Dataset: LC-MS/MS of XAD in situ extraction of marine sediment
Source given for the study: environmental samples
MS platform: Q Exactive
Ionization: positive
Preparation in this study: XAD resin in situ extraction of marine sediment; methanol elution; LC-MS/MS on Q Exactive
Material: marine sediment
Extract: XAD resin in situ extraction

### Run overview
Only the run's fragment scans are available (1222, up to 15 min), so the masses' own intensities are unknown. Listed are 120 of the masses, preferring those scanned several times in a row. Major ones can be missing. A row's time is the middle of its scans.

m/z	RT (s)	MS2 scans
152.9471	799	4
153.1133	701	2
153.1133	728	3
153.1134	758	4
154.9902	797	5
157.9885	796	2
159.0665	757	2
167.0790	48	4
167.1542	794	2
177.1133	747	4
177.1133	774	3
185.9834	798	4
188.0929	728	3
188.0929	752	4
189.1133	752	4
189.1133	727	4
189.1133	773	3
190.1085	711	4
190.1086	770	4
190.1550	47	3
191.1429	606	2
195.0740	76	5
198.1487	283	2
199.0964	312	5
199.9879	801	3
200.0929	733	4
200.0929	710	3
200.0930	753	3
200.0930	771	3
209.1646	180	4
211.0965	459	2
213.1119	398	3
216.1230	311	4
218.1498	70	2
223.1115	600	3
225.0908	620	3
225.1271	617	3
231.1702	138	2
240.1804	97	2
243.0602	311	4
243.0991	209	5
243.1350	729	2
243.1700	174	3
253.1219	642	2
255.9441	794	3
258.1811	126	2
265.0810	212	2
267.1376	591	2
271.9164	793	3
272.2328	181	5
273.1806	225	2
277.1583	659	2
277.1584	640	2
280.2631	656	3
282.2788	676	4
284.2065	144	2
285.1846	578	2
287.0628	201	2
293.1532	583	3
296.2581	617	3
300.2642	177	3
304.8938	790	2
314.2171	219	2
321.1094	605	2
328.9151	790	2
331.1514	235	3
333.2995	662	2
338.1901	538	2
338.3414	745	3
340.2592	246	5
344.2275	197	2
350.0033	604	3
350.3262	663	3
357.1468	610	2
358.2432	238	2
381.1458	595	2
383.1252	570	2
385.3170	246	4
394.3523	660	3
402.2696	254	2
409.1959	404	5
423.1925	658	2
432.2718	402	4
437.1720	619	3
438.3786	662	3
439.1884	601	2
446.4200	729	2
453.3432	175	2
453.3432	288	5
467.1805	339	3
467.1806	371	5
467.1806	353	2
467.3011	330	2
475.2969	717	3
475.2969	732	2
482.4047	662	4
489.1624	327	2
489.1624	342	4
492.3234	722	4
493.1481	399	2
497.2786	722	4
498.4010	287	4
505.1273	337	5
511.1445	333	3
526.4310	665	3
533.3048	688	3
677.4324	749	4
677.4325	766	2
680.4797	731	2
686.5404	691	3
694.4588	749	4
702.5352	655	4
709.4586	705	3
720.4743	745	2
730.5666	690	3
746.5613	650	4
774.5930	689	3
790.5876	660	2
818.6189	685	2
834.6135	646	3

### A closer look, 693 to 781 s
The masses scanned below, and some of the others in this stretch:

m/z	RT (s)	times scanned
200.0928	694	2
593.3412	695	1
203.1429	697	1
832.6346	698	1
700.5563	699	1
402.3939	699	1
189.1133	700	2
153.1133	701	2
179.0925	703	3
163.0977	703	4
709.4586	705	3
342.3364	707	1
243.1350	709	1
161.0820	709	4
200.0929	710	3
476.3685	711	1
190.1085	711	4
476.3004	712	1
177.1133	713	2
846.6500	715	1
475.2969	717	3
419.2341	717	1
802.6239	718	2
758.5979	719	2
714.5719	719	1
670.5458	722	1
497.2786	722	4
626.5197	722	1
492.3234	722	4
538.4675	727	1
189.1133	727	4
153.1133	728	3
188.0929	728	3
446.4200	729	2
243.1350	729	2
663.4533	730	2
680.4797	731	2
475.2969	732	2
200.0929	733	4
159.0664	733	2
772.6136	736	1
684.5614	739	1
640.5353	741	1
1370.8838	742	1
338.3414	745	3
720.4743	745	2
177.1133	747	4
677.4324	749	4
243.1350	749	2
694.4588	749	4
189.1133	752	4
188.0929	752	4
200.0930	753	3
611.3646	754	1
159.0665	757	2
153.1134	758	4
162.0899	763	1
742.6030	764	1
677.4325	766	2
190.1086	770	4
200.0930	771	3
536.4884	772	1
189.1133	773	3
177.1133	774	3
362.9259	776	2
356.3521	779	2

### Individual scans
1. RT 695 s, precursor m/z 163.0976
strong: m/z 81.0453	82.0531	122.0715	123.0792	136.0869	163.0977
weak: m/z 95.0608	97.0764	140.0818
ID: Composition C8H11N4+; not identified further.
Peak formulas, by exact mass: 163.0977 precursor | 136.0869 C7H10N3+ (HCN lost) | 123.0792 C6H9N3+• | 122.0715 C6H8N3+ (C2H3N lost) | 97.0764 C5H9N2+ (C3H2N2 lost) | 95.0608 C5H7N2+ (C3H4N2 lost) | 81.0453 C4H5N2+ (C4H6N2 lost)

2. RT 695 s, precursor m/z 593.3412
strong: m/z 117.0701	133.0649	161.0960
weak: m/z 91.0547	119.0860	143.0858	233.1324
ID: By mass alone: 143.0858 C11H11+, 133.0649 C9H9O+, 117.0701 C9H9+, 91.0547 C7H7+.

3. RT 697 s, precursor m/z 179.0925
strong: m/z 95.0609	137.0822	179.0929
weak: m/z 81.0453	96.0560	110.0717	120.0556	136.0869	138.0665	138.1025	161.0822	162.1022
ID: Composition C8H11N4O+; not identified further.
Peak formulas, by exact mass: 179.0929 precursor | 161.0822 C8H9N4+ (H2O lost) | 138.0665 C6H8N3O+ (C2H3N lost) | 137.0822 C6H9N4+ (C2H2O lost) | 136.0869 C7H10N3+ (HNCO lost) | 120.0556 C6H6N3+ (C2H5NO lost) | 110.0717 C5H8N3+ (C3H3NO lost) | 96.0560 C4H6N3+ (C4H5NO lost) | 95.0609 C5H7N2+ (C3H4N2O lost) | 81.0453 C4H5N2+ (C4H6N2O lost)

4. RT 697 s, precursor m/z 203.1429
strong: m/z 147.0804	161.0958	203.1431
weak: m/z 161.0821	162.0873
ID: Composition C14H19O+; not identified further.
Peak formulas, by exact mass: 203.1431 precursor | 161.0958 C11H13O+ (C3H6 lost) | 147.0804 C10H11O+ (C4H8 lost)

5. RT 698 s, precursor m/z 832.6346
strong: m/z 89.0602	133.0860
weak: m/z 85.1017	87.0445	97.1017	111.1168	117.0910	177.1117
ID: Likely formula C42H86O14 ([M+NH4]+, ion C42H90NO14+).
Peak formulas, by exact mass: 177.1117 C8H17O4+ | 133.0860 C6H13O3+ | 117.0910 C6H13O2+ | 111.1168 C8H15+ | 97.1017 C7H13+ | 89.0602 C4H9O2+ | 87.0445 C4H7O2+ | 85.1017 C6H13+

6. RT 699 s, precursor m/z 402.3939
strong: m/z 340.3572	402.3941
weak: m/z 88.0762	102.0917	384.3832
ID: Composition C24H52NO3+; not identified further.

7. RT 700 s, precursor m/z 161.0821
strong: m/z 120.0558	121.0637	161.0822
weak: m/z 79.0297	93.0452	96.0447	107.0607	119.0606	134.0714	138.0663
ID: Composition C8H9N4+; not identified further.
Peak formulas, by exact mass: 161.0822 precursor | 134.0714 C7H8N3+ (HCN lost) | 121.0637 C6H7N3+• | 120.0558 C6H6N3+ (C2H3N lost) | 119.0606 C7H7N2+ (CH2N2 lost) | 107.0607 C6H7N2+ (C2H2N2 lost) | 93.0452 C5H5N2+ (C3H4N2 lost) | 79.0297 C4H3N2+ (C4H6N2 lost)

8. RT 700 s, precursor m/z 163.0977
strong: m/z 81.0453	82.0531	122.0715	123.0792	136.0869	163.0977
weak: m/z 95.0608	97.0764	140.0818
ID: Composition C8H11N4+; not identified further.
Peak formulas, by exact mass: 163.0977 precursor | 136.0869 C7H10N3+ (HCN lost) | 123.0792 C6H9N3+• | 122.0715 C6H8N3+ (C2H3N lost) | 97.0764 C5H9N2+ (C3H2N2 lost) | 95.0608 C5H7N2+ (C3H4N2 lost) | 81.0453 C4H5N2+ (C4H6N2 lost)

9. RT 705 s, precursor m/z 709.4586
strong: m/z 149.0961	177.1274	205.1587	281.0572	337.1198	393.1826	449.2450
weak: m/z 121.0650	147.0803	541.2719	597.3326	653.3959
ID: By mass alone: 149.0961 C10H13O+, 121.0650 C8H9O+.

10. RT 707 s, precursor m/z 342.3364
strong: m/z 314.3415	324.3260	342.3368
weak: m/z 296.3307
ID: Composition C21H44NO2+; not identified further.

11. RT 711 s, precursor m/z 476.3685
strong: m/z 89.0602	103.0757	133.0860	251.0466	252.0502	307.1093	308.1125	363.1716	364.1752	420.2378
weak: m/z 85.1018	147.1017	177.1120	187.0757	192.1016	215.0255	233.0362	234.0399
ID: By mass alone: 147.1017 C7H15O3+, 133.0860 C6H13O3+, 103.0757 C5H11O2+, 89.0602 C4H9O2+, 85.1018 C6H13+.

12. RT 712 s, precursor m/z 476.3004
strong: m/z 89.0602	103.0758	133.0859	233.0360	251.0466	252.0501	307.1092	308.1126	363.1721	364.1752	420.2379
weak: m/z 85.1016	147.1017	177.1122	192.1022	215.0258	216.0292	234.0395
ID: Composition C28H44O4P+; not identified further. What was isolated is the M+1 isotope of that ion.

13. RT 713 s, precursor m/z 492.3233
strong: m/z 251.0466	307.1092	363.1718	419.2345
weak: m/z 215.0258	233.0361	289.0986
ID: Composition C28H47NO4P+; not identified further.

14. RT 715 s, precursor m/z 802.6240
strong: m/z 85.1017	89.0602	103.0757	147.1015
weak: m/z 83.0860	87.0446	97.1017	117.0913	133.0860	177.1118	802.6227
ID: Likely formula C41H84O13 ([M+NH4]+, ion C41H88NO13+). Likely class: Organooxygen compounds.
Structure candidates for C41H84O13 [M+NH4]+, most likely first: CCCCCCCCCCCCCCCCOCCOCCOCCOCCOCCOCCOCCOCCOCCOCCOCCOCCOC 43% | none of these 57%
Peak formulas, by exact mass: 802.6227 precursor | 177.1118 C8H17O4+ | 147.1015 C7H15O3+ | 133.0860 C6H13O3+ | 117.0913 C6H13O2+ | 103.0757 C5H11O2+ | 97.1017 C7H13+ | 89.0602 C4H9O2+ | 87.0446 C4H7O2+ | 85.1017 C6H13+ | 83.0860 C6H11+

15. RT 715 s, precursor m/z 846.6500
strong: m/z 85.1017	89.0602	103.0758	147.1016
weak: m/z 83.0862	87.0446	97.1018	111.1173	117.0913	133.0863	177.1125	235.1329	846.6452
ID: Likely formula C43H88O14 ([M+NH4]+, ion C43H92NO14+).
Structure candidates for C43H88O14 [M+NH4]+, most likely first: CCCCCCCCCCCCCCCCOCCOCCOCCOCCOCCOCCOCCOCCOCCOCCOCCOCCOCCOC (in silico) 13% | none of these 87%
Peak formulas, by exact mass: 846.6452 precursor | 235.1329 C14H19O3+ | 177.1125 C8H17O4+ | 147.1016 C7H15O3+ | 133.0863 C6H13O3+ | 117.0913 C6H13O2+ | 111.1173 C8H15+ | 103.0758 C5H11O2+ | 97.1018 C7H13+ | 89.0602 C4H9O2+ | 87.0446 C4H7O2+ | 85.1017 C6H13+ | 83.0862 C6H11+

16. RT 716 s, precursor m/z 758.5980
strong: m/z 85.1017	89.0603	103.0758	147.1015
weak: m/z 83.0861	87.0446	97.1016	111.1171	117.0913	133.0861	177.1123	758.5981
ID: Likely formula C39H80O12 ([M+NH4]+, ion C39H84NO12+). Likely class: Organooxygen compounds.
Structure candidates for C39H80O12 [M+NH4]+, most likely first: CCCCCCCCCCCCCCCCOCCOCCOCCOCCOCCOCCOCCOCCOCCOCCOCCOC 46% | none of these 54%
Peak formulas, by exact mass: 758.5981 precursor | 177.1123 C8H17O4+ | 147.1015 C7H15O3+ | 133.0861 C6H13O3+ | 117.0913 C6H13O2+ | 111.1171 C8H15+ | 103.0758 C5H11O2+ | 97.1016 C7H13+ | 89.0603 C4H9O2+ | 87.0446 C4H7O2+ | 85.1017 C6H13+ | 83.0861 C6H11+

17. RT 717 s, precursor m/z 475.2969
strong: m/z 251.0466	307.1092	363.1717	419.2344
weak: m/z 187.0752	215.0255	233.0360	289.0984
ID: Composition C28H44O4P+; not identified further.

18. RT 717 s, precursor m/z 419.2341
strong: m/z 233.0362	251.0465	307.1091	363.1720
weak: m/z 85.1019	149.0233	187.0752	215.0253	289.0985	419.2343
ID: Composition C24H36O4P+; not identified further. May be an in-source fragment.

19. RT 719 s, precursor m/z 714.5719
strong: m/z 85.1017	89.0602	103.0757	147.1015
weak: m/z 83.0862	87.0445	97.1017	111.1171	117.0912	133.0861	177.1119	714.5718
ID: Likely formula C37H76O11 ([M+NH4]+, ion C37H80NO11+). Likely class: Organooxygen compounds.
Structure candidates for C37H76O11 [M+NH4]+, most likely first: CCCCCCCCCCCCCCCCOCCOCCOCCOCCOCCOCCOCCOCCOCCOCCOC 43% | none of these 57%
Peak formulas, by exact mass: 714.5718 precursor | 147.1015 C7H15O3+ | 117.0912 C6H13O2+ | 111.1171 C8H15+ | 103.0757 C5H11O2+ | 97.1017 C7H13+ | 87.0445 C4H7O2+ | 85.1017 C6H13+ | 83.0862 C6H11+

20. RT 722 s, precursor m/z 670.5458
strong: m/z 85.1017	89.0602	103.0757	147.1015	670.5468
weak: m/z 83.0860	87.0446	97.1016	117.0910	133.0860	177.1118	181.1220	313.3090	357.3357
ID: Likely formula C35H72O10 ([M+NH4]+, ion C35H76NO10+).
Structure candidates for C35H72O10 [M+NH4]+, most likely first: CCCCCCCCCCCCCCCCOCCOCCOCCOCCOCCOCCOCCOCCOCCOC 43% | none of these 57%
Peak formulas, by exact mass: 670.5468 precursor | 181.1220 C11H17O2+ | 147.1015 C7H15O3+ | 117.0910 C6H13O2+ | 103.0757 C5H11O2+ | 97.1016 C7H13+ | 87.0446 C4H7O2+ | 85.1017 C6H13+ | 83.0860 C6H11+

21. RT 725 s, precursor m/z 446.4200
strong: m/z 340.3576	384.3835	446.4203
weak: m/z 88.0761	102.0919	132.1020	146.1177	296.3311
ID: Composition C26H56NO4+; not identified further.

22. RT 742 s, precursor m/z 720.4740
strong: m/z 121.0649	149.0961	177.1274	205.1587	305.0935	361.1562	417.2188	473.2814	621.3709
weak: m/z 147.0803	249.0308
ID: By mass alone: 149.0961 C10H13O+, 121.0649 C8H9O+.

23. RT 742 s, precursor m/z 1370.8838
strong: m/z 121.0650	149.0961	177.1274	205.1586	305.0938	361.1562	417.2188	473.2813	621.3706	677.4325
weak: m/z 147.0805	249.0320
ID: Likely formula C42H61O5P ([2M+NH4]+, ion C84H126NO10P2+). This ion alone may not settle the call.
Peak formulas, by exact mass: 473.2813 C21H47O7P2+ | 417.2188 C17H39O7P2+ | 305.0938 C16H18O4P+ | 249.0320 C12H10O4P+ | 205.1586 C14H21O+ | 177.1274 C12H17O+ | 149.0961 C10H13O+ | 147.0805 C10H11O+ | 121.0650 C8H9O+

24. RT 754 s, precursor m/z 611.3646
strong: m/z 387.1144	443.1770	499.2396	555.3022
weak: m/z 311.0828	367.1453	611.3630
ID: Best ion formula, uncertain: C40H52O3P+.

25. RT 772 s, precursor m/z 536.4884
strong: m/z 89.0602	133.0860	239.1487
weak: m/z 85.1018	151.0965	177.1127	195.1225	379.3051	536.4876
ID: Likely formula C30H62O6 ([M+NH4]+, ion C30H66NO6+).
Structure candidates for C30H62O6 [M+NH4]+, most likely first: CCCCCCCCCCOCCOCCOCCOCCOCCOCCCCCCCCCC 25% | CCCCCCCCCCCCCCCCCCCCOCCOCCOCCOCCOCCO (in silico) 10% | none of these 65%
Peak formulas, by exact mass: 536.4876 precursor | 239.1487 C10H23O6+ | 195.1225 C8H19O5+ | 151.0965 C6H15O4+ | 85.1018 C6H13+

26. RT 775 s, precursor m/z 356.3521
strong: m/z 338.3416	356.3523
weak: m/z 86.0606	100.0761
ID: Likely formula C22H45NO2 ([M+H]+, ion C22H46NO2+).

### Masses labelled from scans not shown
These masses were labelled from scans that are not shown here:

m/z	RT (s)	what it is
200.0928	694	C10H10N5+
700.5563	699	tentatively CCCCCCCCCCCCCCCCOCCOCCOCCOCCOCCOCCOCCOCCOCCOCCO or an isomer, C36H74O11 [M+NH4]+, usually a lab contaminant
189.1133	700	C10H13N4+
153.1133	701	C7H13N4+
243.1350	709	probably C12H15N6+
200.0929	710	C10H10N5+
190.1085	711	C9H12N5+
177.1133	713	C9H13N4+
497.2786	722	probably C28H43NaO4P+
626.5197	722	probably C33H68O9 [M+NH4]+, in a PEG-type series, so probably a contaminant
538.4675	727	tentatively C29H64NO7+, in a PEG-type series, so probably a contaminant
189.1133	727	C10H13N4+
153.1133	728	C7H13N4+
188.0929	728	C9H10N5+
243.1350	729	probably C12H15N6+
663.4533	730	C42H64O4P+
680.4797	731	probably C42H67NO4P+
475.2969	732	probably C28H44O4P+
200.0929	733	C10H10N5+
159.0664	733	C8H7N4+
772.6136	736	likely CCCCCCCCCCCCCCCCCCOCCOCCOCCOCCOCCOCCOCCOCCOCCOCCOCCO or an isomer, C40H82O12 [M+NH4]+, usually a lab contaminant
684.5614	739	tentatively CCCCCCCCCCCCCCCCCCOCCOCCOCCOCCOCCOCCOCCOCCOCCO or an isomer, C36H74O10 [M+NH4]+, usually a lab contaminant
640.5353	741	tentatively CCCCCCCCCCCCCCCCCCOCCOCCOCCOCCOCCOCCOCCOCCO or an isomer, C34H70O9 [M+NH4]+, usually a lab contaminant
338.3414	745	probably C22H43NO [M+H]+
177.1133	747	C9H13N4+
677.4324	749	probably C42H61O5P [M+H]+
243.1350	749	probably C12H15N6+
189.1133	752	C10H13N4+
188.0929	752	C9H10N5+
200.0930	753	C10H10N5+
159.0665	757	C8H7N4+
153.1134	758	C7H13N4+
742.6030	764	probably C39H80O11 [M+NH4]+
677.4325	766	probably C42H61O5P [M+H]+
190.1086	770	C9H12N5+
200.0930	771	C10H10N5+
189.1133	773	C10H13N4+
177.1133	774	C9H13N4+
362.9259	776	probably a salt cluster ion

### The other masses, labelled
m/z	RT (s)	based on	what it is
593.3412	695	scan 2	unassigned
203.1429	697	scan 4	C14H19O+
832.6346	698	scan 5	probably C42H86O14 [M+NH4]+, in a PEG-type series, so probably a contaminant
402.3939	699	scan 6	probably C24H52NO3+
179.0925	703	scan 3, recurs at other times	C8H11N4O+ (perhaps background, or a peak's tail)
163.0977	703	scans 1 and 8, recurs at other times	C8H11N4+ (perhaps background, or a peak's tail)
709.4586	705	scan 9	unassigned
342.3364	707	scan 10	probably C21H44NO2+
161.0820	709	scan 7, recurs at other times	C8H9N4+ (perhaps background, or a peak's tail)
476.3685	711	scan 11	unassigned
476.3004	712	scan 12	perhaps an isotope peak of C28H44O4P+
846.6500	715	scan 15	probably C43H88O14 [M+NH4]+, in a PEG-type series, so probably a contaminant
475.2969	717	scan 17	probably C28H44O4P+
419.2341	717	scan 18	probably C24H36O4P+
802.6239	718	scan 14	probably C41H84O13 [M+NH4]+, in a PEG-type series, so probably a contaminant
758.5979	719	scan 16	probably C39H80O12 [M+NH4]+, in a PEG-type series, so probably a contaminant
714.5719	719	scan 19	probably C37H76O11 [M+NH4]+, in a PEG-type series, so probably a contaminant
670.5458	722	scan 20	probably C35H72O10 [M+NH4]+, in a PEG-type series, so probably a contaminant
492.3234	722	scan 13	probably C28H47NO4P+
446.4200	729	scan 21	probably C26H56NO4+
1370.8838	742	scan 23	probably C42H61O5P [2M+NH4]+
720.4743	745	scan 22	unassigned
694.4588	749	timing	probably [M+NH4]+ of the molecule that gives 677.4324 (C42H61O5P)
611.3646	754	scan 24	tentatively C40H52O3P+
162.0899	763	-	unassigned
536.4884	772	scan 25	probably C30H62O6 [M+NH4]+
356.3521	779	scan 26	probably C22H45NO2 [M+H]+

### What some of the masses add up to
- At 749 s, 2 masses probably come from one molecule, C42H61O5P: 677.4324 [M+H]+ and 694.4588 [M+NH4]+.